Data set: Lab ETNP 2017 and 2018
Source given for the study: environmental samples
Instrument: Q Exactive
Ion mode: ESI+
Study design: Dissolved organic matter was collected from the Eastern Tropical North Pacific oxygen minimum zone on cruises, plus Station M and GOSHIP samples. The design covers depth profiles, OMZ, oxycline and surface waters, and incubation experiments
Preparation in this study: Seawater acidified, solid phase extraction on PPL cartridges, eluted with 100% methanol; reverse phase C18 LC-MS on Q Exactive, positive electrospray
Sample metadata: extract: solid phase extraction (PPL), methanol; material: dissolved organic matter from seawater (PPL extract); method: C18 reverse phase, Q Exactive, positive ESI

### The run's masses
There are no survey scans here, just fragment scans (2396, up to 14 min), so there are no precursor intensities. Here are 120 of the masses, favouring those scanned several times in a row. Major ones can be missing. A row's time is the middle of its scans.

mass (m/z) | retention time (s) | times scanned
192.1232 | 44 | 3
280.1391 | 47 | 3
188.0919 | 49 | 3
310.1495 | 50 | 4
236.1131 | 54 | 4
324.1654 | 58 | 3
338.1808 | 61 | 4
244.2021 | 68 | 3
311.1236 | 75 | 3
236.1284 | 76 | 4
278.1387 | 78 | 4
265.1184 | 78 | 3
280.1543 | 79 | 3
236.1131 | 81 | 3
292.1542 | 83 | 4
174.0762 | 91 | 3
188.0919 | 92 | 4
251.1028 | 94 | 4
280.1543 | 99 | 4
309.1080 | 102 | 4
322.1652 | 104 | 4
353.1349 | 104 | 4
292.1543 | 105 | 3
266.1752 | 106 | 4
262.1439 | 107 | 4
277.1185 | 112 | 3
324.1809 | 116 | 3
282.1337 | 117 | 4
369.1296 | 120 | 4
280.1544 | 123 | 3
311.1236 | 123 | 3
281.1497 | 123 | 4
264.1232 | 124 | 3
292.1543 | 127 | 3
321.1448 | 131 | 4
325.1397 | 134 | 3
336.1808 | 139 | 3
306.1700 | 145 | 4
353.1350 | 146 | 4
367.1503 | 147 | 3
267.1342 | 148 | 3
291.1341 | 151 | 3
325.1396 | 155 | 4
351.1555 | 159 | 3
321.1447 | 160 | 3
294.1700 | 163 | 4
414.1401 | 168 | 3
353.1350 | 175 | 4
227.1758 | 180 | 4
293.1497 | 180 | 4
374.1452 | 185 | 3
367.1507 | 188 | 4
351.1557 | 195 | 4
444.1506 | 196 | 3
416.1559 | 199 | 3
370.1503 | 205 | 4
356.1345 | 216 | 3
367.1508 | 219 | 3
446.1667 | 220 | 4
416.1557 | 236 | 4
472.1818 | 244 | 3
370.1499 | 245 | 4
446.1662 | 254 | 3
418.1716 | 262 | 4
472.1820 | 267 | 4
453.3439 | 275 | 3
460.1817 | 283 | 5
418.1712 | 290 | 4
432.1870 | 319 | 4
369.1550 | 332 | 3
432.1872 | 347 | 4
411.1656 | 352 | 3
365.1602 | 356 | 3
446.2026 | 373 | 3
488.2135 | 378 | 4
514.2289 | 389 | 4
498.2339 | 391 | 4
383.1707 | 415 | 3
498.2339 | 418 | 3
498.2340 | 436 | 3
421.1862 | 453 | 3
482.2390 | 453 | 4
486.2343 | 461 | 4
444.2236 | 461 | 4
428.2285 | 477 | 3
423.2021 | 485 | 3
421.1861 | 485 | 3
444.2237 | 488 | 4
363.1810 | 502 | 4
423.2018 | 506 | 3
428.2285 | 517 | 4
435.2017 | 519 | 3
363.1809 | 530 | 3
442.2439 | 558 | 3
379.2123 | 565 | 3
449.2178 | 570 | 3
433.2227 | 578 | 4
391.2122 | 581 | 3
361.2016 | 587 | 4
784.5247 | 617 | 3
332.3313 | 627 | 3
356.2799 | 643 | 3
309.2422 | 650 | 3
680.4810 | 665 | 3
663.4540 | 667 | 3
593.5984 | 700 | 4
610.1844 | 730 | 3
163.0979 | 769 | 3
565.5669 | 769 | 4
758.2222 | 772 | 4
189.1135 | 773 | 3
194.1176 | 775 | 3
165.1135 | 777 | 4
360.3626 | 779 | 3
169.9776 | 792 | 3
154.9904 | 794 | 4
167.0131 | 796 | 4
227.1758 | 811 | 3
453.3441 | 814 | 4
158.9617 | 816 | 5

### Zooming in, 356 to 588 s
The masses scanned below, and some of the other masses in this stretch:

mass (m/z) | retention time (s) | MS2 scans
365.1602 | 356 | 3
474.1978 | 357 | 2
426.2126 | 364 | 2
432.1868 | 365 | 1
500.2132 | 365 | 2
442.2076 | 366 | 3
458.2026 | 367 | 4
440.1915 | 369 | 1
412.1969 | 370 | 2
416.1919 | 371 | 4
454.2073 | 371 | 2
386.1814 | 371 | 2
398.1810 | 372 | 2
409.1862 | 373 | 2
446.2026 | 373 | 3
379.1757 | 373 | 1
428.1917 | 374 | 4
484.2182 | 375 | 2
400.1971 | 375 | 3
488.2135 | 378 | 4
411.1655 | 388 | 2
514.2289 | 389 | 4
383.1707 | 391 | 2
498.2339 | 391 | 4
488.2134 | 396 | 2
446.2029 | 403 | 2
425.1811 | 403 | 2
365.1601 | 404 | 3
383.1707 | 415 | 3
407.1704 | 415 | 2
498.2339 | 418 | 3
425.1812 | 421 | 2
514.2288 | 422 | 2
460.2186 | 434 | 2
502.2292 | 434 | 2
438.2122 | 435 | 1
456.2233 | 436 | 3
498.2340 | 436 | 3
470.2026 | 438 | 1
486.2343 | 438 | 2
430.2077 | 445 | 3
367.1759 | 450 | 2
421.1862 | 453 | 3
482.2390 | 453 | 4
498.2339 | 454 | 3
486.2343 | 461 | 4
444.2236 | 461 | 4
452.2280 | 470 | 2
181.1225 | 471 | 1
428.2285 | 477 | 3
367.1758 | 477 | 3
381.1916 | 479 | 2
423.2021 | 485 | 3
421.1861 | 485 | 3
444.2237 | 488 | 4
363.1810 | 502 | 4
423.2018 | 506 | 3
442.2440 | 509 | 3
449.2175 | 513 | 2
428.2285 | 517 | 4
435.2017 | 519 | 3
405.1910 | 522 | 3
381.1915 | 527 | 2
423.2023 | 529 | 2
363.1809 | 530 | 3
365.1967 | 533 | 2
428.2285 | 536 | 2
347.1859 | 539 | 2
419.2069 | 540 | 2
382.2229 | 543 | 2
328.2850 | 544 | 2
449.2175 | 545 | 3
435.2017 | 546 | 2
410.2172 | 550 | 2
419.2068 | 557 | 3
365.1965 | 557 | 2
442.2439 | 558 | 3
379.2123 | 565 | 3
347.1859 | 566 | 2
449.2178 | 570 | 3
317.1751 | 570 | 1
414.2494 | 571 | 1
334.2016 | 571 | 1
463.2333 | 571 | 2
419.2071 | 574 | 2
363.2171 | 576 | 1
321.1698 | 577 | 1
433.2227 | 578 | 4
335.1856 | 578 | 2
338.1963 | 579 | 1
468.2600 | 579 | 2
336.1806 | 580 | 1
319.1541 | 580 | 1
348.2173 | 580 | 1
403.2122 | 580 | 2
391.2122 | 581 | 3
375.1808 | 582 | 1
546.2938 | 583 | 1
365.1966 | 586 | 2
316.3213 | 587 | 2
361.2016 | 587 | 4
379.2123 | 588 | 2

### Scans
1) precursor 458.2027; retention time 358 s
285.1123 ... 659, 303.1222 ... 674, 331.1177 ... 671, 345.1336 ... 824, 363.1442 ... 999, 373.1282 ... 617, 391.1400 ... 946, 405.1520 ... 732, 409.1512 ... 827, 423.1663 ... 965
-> Ion C21H32NO10+, likely [M+NH4]+ of C21H28O10; structure open.
Fragment ions:
- 331.1177: C18H19O6+
- 345.1336: C19H21O6+
- 363.1442: C19H23O7+
- 373.1282: C20H21O7+
- 391.1400: C20H23O8+
- 409.1512: C20H25O9+
- 423.1663: C21H27O9+

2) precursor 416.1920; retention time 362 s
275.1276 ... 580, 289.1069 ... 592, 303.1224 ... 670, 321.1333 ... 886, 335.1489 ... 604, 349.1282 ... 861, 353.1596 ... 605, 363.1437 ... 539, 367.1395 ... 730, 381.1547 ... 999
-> Ion C19H30NO9+, likely [M+NH4]+ of C19H26O9; structure open.
Fragment ions:
- 275.1276: C16H19O4+
- 289.1069: C16H17O5+
- 303.1224: C17H19O5+
- 321.1333: C17H21O6+
- 335.1489: C18H23O6+
- 349.1282: C18H21O7+
- 353.1596: C18H25O7+
- 363.1437: C19H23O7+
- 367.1395: C18H23O8+
- 381.1547: C19H25O8+

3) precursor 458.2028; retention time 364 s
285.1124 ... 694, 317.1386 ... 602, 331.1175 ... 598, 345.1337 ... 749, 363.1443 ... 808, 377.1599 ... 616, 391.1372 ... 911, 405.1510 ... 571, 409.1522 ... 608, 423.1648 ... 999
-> Ion C21H32NO10+, likely [M+NH4]+ of C21H28O10; structure open.
Fragment ions:
- 317.1386: C18H21O5+
- 331.1175: C18H19O6+
- 345.1337: C19H21O6+
- 363.1443: C19H23O7+
- 377.1599: C20H25O7+
- 391.1372: C20H23O8+
- 423.1648: C21H27O9+

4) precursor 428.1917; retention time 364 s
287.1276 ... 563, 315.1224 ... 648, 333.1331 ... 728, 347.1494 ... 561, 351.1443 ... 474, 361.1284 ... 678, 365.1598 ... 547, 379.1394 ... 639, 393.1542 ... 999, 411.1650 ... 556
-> Ion C20H30NO9+, likely [M+NH4]+ of C20H26O9; structure open.
Fragment ions:
- 287.1276: C17H19O4+
- 315.1224: C18H19O5+
- 333.1331: C18H21O6+
- 347.1494: C19H23O6+
- 351.1443: C18H23O7+
- 361.1284: C19H21O7+
- 365.1598: C19H25O7+
- 379.1394: C19H23O8+
- 393.1542: C20H25O8+
- 411.1650: C20H27O9+

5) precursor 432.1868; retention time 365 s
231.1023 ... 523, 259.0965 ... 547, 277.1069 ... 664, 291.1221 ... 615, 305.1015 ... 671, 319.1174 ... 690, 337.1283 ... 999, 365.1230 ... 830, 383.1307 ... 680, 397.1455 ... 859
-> The ion is C19H30NO10+.
Fragment ions:
- 231.1023: C14H15O3+
- 291.1221: C16H19O5+
- 305.1015: C16H17O6+
- 319.1174: C17H19O6+
- 337.1283: C17H21O7+
- 365.1230: C18H21O8+

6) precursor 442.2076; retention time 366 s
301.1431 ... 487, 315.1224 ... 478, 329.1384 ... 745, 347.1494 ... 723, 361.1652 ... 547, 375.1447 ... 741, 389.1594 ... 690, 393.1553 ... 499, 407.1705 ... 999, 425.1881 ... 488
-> Ion C21H32NO9+, likely [M+NH4]+ of C21H28O9; structure open.
Fragment ions:
- 301.1431: C18H21O4+
- 315.1224: C18H19O5+
- 329.1384: C19H21O5+
- 347.1494: C19H23O6+
- 361.1652: C20H25O6+
- 375.1447: C20H23O7+
- 389.1594: C21H25O7+
- 393.1553: C20H25O8+
- 407.1705: C21H27O8+

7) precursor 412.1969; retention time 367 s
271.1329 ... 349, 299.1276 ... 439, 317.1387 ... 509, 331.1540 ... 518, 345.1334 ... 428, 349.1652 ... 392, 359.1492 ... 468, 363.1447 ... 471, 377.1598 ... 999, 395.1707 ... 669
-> Ion C20H30NO8+, likely [M+NH4]+ of C20H26O8; structure open.
Fragment ions:
- 271.1329: C17H19O3+
- 299.1276: C18H19O4+
- 317.1387: C18H21O5+
- 331.1540: C19H23O5+
- 345.1334: C19H21O6+
- 349.1652: C19H25O6+
- 359.1492: C20H23O6+
- 363.1447: C19H23O7+
- 377.1598: C20H25O7+
- 395.1707: C20H27O8+

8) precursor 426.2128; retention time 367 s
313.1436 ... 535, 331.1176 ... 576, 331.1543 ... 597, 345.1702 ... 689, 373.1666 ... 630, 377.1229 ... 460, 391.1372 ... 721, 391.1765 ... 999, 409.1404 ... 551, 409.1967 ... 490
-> Ion C21H32NO8+, likely [M+NH4]+ of C21H28O8; structure open.
Fragment ions:
- 313.1436: C19H21O4+
- 331.1176: C18H19O6+
- 331.1543: C19H23O5+
- 345.1702: C20H25O5+
- 373.1666: C21H25O6+
- 391.1765: C21H27O7+

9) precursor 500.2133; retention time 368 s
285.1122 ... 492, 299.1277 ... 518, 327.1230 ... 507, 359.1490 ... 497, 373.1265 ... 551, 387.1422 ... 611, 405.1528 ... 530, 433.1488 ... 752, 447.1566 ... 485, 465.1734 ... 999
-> Ion C23H34NO11+, likely [M+NH4]+ of C23H30O11; structure open.
Fragment ions:
- 359.1490: C20H23O6+
- 373.1265: C20H21O7+
- 387.1422: C21H23O7+
- 405.1528: C21H25O8+
- 433.1488: C22H25O9+
- 465.1734: C23H29O10+

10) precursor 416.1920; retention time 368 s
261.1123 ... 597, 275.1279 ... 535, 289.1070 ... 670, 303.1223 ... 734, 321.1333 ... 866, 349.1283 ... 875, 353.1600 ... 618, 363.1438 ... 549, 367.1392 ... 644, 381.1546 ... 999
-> Ion C19H30NO9+, likely [M+NH4]+ of C19H26O9; structure open.
Fragment ions:
- 275.1279: C16H19O4+
- 289.1070: C16H17O5+
- 303.1223: C17H19O5+
- 321.1333: C17H21O6+
- 349.1283: C18H21O7+
- 353.1600: C18H25O7+
- 363.1438: C19H23O7+
- 367.1392: C18H23O8+
- 381.1546: C19H25O8+

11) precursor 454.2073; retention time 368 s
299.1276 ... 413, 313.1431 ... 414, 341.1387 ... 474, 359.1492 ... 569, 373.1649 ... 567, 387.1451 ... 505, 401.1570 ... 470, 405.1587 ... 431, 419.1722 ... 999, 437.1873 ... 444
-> Ion C22H32NO9+, likely [M+NH4]+ of C22H28O9; structure open.
Fragment ions:
- 313.1431: C19H21O4+
- 341.1387: C20H21O5+
- 359.1492: C20H23O6+
- 373.1649: C21H25O6+
- 387.1451: C21H23O7+
- 419.1722: C22H27O8+

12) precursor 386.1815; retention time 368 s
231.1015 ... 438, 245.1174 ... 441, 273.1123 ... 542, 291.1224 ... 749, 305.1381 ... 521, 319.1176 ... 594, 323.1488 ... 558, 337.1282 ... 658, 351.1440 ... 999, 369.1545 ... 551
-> Ion C18H28NO8+, likely [M+NH4]+ of C18H24O8; structure open.
Fragment ions:
- 245.1174: C15H17O3+
- 273.1123: C16H17O4+
- 291.1224: C16H19O5+
- 305.1381: C17H21O5+
- 319.1176: C17H19O6+
- 323.1488: C17H23O6+
- 337.1282: C17H21O7+
- 351.1440: C18H23O7+
- 369.1545: C18H25O8+

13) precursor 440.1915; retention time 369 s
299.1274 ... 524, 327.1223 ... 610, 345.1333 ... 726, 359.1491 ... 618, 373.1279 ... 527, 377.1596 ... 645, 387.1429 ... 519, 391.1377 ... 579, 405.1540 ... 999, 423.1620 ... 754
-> The ion is C21H30NO9+.
Fragment ions:
- 299.1274: C18H19O4+
- 327.1223: C19H19O5+
- 345.1333: C19H21O6+
- 359.1491: C20H23O6+
- 373.1279: C20H21O7+
- 377.1596: C20H25O7+
- 387.1429: C21H23O7+
- 391.1377: C20H23O8+
- 405.1540: C21H25O8+

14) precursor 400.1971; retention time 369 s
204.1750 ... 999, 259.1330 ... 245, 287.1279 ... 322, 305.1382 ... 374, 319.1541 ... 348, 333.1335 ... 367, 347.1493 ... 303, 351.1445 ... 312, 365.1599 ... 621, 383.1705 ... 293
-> The ion is C19H30NO8+.
Fragment ions:
- 204.1750: C14H22N+
- 259.1330: C16H19O3+
- 287.1279: C17H19O4+
- 305.1382: C17H21O5+
- 319.1541: C18H23O5+
- 333.1335: C18H21O6+
- 347.1493: C19H23O6+
- 351.1445: C18H23O7+
- 365.1599: C19H25O7+
- 383.1705: C19H27O8+

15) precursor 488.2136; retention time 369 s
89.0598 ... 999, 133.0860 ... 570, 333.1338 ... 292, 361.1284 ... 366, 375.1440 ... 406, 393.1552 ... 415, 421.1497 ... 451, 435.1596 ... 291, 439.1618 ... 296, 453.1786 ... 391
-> The ion is C22H34NO11+.
Fragment ions:
- 89.0598: C4H9O2+
- 133.0860: C6H13O3+
- 361.1284: C19H21O7+
- 375.1440: C20H23O7+
- 393.1552: C20H25O8+
- 421.1497: C21H25O9+
- 439.1618: C21H27O10+

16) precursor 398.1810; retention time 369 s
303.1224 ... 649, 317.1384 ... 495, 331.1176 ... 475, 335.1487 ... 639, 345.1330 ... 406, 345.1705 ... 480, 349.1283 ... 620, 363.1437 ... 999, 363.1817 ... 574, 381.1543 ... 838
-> Ion C19H28NO8+, likely [M+NH4]+ of C19H24O8; structure open.
Fragment ions:
- 303.1224: C17H19O5+
- 317.1384: C18H21O5+
- 331.1176: C18H19O6+
- 335.1487: C18H23O6+
- 345.1330: C19H21O6+
- 349.1283: C18H21O7+
- 363.1437: C19H23O7+
- 381.1543: C19H25O8+

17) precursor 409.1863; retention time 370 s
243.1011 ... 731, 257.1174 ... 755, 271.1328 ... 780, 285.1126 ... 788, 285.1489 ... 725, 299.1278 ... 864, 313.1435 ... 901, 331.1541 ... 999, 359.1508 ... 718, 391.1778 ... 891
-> Ion C21H29O8+, likely [M+H]+ of C21H28O8; structure open.
Fragment ions:
- 243.1011: C15H15O3+
- 257.1174: C16H17O3+
- 271.1328: C17H19O3+
- 285.1489: C18H21O3+
- 299.1278: C18H19O4+
- 313.1435: C19H21O4+
- 331.1541: C19H23O5+
- 359.1508: C20H23O6+

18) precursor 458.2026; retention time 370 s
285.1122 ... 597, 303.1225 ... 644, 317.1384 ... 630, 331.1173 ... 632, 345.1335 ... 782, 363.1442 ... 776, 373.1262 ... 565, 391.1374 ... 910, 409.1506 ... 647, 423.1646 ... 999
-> Ion C21H32NO10+, likely [M+NH4]+ of C21H28O10; structure open.
Fragment ions:
- 317.1384: C18H21O5+
- 331.1173: C18H19O6+
- 345.1335: C19H21O6+
- 363.1442: C19H23O7+
- 391.1374: C20H23O8+
- 409.1506: C20H25O9+
- 423.1646: C21H27O9+

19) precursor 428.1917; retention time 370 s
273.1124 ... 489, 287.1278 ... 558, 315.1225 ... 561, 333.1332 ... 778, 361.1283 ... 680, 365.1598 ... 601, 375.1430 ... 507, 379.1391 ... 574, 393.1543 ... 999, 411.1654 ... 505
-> Ion C20H30NO9+, likely [M+NH4]+ of C20H26O9; structure open.
Fragment ions:
- 287.1278: C17H19O4+
- 315.1225: C18H19O5+
- 333.1332: C18H21O6+
- 361.1283: C19H21O7+
- 365.1598: C19H25O7+
- 375.1430: C20H23O7+
- 379.1391: C19H23O8+
- 393.1543: C20H25O8+
- 411.1654: C20H27O9+

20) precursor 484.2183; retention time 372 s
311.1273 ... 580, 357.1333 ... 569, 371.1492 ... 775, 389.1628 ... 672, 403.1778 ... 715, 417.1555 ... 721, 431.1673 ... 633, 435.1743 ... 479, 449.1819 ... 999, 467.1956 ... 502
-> Ion C23H34NO10+, likely [M+NH4]+ of C23H30O10; structure open.
Fragment ions:
- 357.1333: C20H21O6+
- 371.1492: C21H23O6+
- 417.1555: C22H25O8+
- 449.1819: C23H29O9+

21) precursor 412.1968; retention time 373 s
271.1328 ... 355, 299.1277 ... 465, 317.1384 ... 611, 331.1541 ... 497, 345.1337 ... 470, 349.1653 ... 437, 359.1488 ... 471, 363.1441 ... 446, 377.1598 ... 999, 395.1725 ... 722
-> Ion C20H30NO8+, likely [M+NH4]+ of C20H26O8; structure open.
Fragment ions:
- 271.1328: C17H19O3+
- 299.1277: C18H19O4+
- 317.1384: C18H21O5+
- 331.1541: C19H23O5+
- 345.1337: C19H21O6+
- 349.1653: C19H25O6+
- 359.1488: C20H23O6+
- 363.1441: C19H23O7+
- 377.1598: C20H25O7+

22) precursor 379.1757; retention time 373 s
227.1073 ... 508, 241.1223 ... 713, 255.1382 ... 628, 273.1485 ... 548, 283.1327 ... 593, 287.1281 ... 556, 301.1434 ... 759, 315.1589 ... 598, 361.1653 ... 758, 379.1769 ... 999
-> The ion is C20H27O7+.
Fragment ions:
- 227.1073: C15H15O2+
- 241.1223: C16H17O2+
- 255.1382: C17H19O2+
- 273.1485: C17H21O3+
- 283.1327: C18H19O3+
- 287.1281: C17H19O4+
- 301.1434: C18H21O4+
- 315.1589: C19H23O4+
- 361.1653: C20H25O6+
- 379.1769: C20H27O7+ (precursor)

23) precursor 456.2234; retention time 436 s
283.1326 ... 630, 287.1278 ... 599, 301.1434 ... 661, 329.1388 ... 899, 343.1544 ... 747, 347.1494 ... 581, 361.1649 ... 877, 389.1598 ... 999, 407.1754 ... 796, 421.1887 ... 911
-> Ion C22H34NO9+, likely [M+NH4]+ of C22H30O9; structure open.
Fragment ions:
- 329.1388: C19H21O5+
- 343.1544: C20H23O5+
- 347.1494: C19H23O6+
- 361.1649: C20H25O6+
- 389.1598: C21H25O7+

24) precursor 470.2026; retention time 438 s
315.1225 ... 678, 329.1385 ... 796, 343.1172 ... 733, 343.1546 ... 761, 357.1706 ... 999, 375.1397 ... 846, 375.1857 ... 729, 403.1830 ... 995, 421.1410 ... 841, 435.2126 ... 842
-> The ion is C22H32NO10+.
Fragment ions:
- 329.1385: C19H21O5+
- 343.1172: C19H19O6+
- 343.1546: C20H23O5+
- 357.1706: C21H25O5+
- 403.1830: C18H29NO9+•

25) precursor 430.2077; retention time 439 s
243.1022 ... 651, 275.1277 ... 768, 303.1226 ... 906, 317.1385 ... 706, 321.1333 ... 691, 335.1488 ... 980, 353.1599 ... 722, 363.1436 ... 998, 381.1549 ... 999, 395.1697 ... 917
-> Ion C20H32NO9+, likely [M+NH4]+ of C20H28O9; structure open.
Fragment ions:
- 303.1226: C17H19O5+
- 317.1385: C18H21O5+
- 321.1333: C17H21O6+
- 335.1488: C18H23O6+
- 353.1599: C18H25O7+
- 363.1436: C19H23O7+
- 381.1549: C19H25O8+
- 395.1697: C20H27O8+

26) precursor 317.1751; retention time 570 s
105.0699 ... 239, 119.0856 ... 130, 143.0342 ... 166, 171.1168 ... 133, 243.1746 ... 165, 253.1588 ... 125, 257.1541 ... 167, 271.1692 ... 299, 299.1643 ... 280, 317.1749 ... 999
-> The ion is C19H25O4+.
Fragment ions:
- 105.0699: C8H9+
- 119.0856: C9H11+
- 143.0342: C6H7O4+
- 171.1168: C13H15+
- 243.1746: C17H23O+
- 253.1588: C18H21O+
- 257.1541: C17H21O2+
- 271.1692: C18H23O2+
- 299.1643: C19H23O3+
- 317.1749: C19H25O4+ (precursor)

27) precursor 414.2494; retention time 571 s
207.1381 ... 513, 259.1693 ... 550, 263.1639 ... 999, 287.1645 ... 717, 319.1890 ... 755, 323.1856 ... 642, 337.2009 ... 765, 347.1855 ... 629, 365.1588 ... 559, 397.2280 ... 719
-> Ion C21H36NO7+, likely [M+NH4]+ of C21H32O7; structure open.
Fragment ions:
- 207.1381: C13H19O2+
- 263.1639: C16H23O3+
- 287.1645: C18H23O3+
- 319.1890: C19H27O4+
- 323.1856: C18H27O5+
- 337.2009: C19H29O5+
- 347.1855: C20H27O5+

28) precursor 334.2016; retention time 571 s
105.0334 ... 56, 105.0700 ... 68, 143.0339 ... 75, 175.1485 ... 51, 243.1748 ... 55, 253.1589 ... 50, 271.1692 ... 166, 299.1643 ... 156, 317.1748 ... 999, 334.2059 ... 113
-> Ion C19H28NO4+, likely [M+NH4]+ of C19H24O4; structure open.
Fragment ions:
- 105.0334: C7H5O+
- 105.0700: C8H9+
- 143.0339: C6H7O4+
- 175.1485: C13H19+
- 243.1748: C17H23O+
- 253.1589: C18H21O+
- 271.1692: C18H23O2+
- 299.1643: C19H23O3+
- 317.1748: C19H25O4+

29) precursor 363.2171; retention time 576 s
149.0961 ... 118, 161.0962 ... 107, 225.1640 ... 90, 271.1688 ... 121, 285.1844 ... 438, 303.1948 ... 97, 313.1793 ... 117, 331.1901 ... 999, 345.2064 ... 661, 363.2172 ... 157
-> The ion is C21H31O5+.
Fragment ions:
- 149.0961: C10H13O+
- 161.0962: C11H13O+
- 225.1640: C17H21+
- 271.1688: C18H23O2+
- 285.1844: C19H25O2+
- 303.1948: C19H27O3+
- 313.1793: C20H25O3+
- 331.1901: C20H27O4+
- 345.2064: C21H29O4+
- 363.2172: C21H31O5+ (precursor)

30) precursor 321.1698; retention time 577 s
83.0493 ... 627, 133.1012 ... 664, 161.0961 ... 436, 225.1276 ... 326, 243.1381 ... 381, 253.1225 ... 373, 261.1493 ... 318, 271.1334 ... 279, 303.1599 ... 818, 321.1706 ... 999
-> The ion is C18H25O5+.
Fragment ions:
- 83.0493: C5H7O+
- 133.1012: C10H13+
- 161.0961: C11H13O+
- 225.1276: C16H17O+
- 243.1381: C16H19O2+
- 253.1225: C17H17O2+
- 261.1493: C16H21O3+
- 271.1334: C17H19O3+
- 303.1599: C18H23O4+
- 321.1706: C18H25O5+ (precursor)

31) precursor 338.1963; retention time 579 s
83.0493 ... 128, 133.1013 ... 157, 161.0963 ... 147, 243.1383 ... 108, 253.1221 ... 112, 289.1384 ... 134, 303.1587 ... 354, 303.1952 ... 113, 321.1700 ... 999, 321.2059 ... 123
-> Ion C18H28NO5+, likely [M+NH4]+ of C18H24O5; structure open.
Fragment ions:
- 83.0493: C5H7O+
- 133.1013: C10H13+
- 161.0963: C11H13O+
- 243.1383: C16H19O2+
- 253.1221: C17H17O2+
- 303.1587: C18H23O4+
- 321.1700: C18H25O5+

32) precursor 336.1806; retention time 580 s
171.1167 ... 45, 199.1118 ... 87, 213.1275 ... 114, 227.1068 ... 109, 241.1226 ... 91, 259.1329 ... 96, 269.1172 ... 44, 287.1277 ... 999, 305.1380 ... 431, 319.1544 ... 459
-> Ion C18H26NO5+, likely [M+NH4]+ of C18H22O5; structure open.
Fragment ions:
- 171.1167: C13H15+
- 199.1118: C14H15O+
- 213.1275: C15H17O+
- 227.1068: C15H15O2+
- 241.1226: C16H17O2+
- 259.1329: C16H19O3+
- 269.1172: C17H17O3+
- 287.1277: C17H19O4+
- 305.1380: C17H21O5+
- 319.1544: C18H23O5+

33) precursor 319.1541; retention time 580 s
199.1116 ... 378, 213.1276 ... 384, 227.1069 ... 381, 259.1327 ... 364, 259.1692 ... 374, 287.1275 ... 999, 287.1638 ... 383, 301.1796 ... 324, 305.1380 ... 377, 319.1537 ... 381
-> Elutes with scan 32, and the two masses fit one molecule, C18H22O5, as [M+NH4]+ there and [M+H]+ here. So this ion is probably C18H23O5+.
Fragment ions:
- 199.1116: C14H15O+
- 213.1276: C15H17O+
- 227.1069: C15H15O2+
- 259.1327: C16H19O3+
- 287.1275: C17H19O4+
- 305.1380: C17H21O5+
- 319.1537: C18H23O5+ (precursor)

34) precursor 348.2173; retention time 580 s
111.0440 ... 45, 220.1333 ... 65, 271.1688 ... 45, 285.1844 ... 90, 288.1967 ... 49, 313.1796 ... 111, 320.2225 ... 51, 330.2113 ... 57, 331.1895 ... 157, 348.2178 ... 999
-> The ion is C20H30NO4+.
Fragment ions:
- 111.0440: C6H7O2+
- 220.1333: C13H18NO2+
- 271.1688: C18H23O2+
- 285.1844: C19H25O2+
- 288.1967: C18H26NO2+
- 313.1796: C20H25O3+
- 320.2225: C19H30NO3+
- 331.1895: C20H27O4+
- 348.2178: C20H30NO4+ (precursor)

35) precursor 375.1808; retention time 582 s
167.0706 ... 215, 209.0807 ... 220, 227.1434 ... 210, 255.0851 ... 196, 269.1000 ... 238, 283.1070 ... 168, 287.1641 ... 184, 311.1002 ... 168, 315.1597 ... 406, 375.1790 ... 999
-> The ion is C21H27O6+.
Fragment ions:
- 167.0706: C9H11O3+
- 209.0807: C11H13O4+
- 227.1434: C16H19O+
- 255.0851: C12H15O6+
- 287.1641: C18H23O3+
- 315.1597: C19H23O4+
- 375.1790: C21H27O6+ (precursor)

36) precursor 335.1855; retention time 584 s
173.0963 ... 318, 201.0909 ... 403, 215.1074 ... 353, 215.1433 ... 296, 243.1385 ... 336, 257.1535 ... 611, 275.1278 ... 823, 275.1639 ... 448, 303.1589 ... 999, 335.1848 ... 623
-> The ion is C19H27O5+.
Fragment ions:
- 173.0963: C12H13O+
- 201.0909: C13H13O2+
- 215.1074: C14H15O2+
- 215.1433: C15H19O+
- 243.1385: C16H19O2+
- 257.1535: C17H21O2+
- 275.1278: C16H19O4+
- 275.1639: C17H23O3+
- 303.1589: C18H23O4+
- 335.1848: C19H27O5+ (precursor)

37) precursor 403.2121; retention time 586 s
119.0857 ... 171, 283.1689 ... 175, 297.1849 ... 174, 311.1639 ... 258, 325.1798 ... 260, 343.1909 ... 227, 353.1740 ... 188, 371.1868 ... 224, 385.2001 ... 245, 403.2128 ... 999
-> The ion is C23H31O6+.
Fragment ions:
- 119.0857: C9H11+
- 283.1689: C19H23O2+
- 297.1849: C20H25O2+
- 311.1639: C20H23O3+
- 325.1798: C21H25O3+
- 343.1909: C21H27O4+
- 353.1740: C22H25O4+
- 371.1868: C22H27O5+
- 385.2001: C23H29O5+
- 403.2128: C23H31O6+ (precursor)

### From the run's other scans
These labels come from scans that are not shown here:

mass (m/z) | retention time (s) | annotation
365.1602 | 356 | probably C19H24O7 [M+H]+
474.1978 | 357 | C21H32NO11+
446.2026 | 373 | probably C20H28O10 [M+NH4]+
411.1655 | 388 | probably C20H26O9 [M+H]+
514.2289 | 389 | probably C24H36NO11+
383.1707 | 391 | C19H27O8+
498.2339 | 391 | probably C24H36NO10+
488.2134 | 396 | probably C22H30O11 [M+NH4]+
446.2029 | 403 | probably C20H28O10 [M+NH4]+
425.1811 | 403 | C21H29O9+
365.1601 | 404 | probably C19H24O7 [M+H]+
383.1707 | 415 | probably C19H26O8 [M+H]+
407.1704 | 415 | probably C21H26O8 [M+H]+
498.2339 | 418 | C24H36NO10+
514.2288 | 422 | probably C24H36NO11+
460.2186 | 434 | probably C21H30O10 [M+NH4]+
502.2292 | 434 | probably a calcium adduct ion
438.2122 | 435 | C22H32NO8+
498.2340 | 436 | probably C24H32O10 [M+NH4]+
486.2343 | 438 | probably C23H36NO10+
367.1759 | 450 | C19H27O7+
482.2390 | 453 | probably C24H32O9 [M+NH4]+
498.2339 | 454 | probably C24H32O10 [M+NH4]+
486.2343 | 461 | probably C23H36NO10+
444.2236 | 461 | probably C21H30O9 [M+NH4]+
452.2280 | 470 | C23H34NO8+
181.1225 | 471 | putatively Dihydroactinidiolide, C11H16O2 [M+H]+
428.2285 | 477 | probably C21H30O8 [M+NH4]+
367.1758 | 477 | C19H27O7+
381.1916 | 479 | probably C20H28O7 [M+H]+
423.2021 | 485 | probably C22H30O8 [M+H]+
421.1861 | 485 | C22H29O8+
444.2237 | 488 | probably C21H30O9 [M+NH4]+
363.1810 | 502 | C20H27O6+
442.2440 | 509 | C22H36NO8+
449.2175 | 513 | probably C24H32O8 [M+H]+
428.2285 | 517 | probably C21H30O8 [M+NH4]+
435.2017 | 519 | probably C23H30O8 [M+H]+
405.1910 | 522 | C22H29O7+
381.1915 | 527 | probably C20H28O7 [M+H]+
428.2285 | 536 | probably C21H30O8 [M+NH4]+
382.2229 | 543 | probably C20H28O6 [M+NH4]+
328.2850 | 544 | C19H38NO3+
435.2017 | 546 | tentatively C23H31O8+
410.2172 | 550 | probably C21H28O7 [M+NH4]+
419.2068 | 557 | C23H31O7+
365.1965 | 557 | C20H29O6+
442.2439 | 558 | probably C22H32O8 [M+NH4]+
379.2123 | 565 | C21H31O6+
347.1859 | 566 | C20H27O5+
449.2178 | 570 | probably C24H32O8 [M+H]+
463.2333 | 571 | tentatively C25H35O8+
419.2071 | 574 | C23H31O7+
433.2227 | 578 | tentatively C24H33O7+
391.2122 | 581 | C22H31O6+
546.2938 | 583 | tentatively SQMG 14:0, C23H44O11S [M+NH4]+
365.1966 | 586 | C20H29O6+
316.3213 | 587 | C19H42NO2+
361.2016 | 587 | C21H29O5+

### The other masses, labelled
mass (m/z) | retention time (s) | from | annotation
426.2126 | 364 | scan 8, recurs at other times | probably C21H28O8 [M+NH4]+ (perhaps background, or a peak's tail)
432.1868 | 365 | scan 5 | C19H30NO10+
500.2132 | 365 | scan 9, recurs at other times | probably C23H30O11 [M+NH4]+ (perhaps background, or a peak's tail)
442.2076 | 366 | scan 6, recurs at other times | probably C21H28O9 [M+NH4]+ (perhaps background, or a peak's tail)
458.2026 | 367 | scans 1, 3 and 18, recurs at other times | probably C21H28O10 [M+NH4]+ (perhaps background, or a peak's tail)
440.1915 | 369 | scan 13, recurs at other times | C21H30NO9+ (perhaps background, or a peak's tail)
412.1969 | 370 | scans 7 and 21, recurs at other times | probably C20H26O8 [M+NH4]+ (perhaps background, or a peak's tail)
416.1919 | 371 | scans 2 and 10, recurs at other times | probably C19H26O9 [M+NH4]+ (perhaps background, or a peak's tail)
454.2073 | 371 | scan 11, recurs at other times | probably C22H28O9 [M+NH4]+ (perhaps background, or a peak's tail)
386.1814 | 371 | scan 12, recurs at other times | probably C18H24O8 [M+NH4]+ (perhaps background, or a peak's tail)
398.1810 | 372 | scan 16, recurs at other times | probably C19H24O8 [M+NH4]+ (perhaps background, or a peak's tail)
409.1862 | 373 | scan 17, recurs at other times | probably C21H28O8 [M+H]+ (perhaps background, or a peak's tail)
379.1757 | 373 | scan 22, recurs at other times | C20H27O7+ (perhaps background, or a peak's tail)
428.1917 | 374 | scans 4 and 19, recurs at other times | probably C20H26O9 [M+NH4]+ (perhaps background, or a peak's tail)
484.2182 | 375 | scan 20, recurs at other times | probably C23H30O10 [M+NH4]+ (perhaps background, or a peak's tail)
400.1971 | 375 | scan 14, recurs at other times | C19H30NO8+ (perhaps background, or a peak's tail)
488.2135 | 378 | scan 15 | C22H34NO11+
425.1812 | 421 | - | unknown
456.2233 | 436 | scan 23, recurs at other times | probably C22H30O9 [M+NH4]+ (perhaps background, or a peak's tail)
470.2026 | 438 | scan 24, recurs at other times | C22H32NO10+ (perhaps background, or a peak's tail)
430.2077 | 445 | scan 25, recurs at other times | probably C20H28O9 [M+NH4]+ (perhaps background, or a peak's tail)
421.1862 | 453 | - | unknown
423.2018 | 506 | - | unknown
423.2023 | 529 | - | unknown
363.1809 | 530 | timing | probably [M+H-H2O]+ of the molecule that gives 381.1915 (C20H28O7)
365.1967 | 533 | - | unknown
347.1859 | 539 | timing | probably [M+H-H2O]+ of the molecule that gives 382.2229 (C20H28O6)
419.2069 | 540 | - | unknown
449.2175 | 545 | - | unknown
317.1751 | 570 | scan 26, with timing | probably [M+H]+ of the molecule that gives 334.2016 (C19H24O4)
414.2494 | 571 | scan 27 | probably C21H32O7 [M+NH4]+
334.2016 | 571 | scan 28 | probably C19H24O4 [M+NH4]+
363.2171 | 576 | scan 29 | C21H31O5+
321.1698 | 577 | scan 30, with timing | probably [M+H]+ of the molecule that gives 338.1963 (C18H24O5)
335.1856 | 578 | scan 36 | C19H27O5+
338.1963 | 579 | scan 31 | probably C18H24O5 [M+NH4]+
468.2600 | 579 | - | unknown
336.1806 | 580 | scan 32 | probably C18H22O5 [M+NH4]+
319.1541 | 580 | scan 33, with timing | probably [M+H]+ of the molecule that gives 336.1806 (C18H22O5)
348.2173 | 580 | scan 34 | C20H30NO4+
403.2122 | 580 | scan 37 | C23H31O6+
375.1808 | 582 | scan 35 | C21H27O6+
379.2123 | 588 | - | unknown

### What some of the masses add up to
- At 527 s, 2 masses probably come from one molecule, C20H28O7: 381.1915 [M+H]+ and 363.1809 [M+H-H2O]+.
- At 543 s, 2 masses probably come from one molecule, C20H28O6: 382.2229 [M+NH4]+ and 347.1859 [M+H-H2O]+.
- At 571 s, 2 masses probably come from one molecule, C19H24O4: 334.2016 [M+NH4]+ and 317.1751 [M+H]+.
- At 579 s, 2 masses probably come from one molecule, C18H24O5: 338.1963 [M+NH4]+ and 321.1698 [M+H]+.
- At 580 s, 2 masses probably come from one molecule, C18H22O5: 336.1806 [M+NH4]+ and 319.1541 [M+H]+.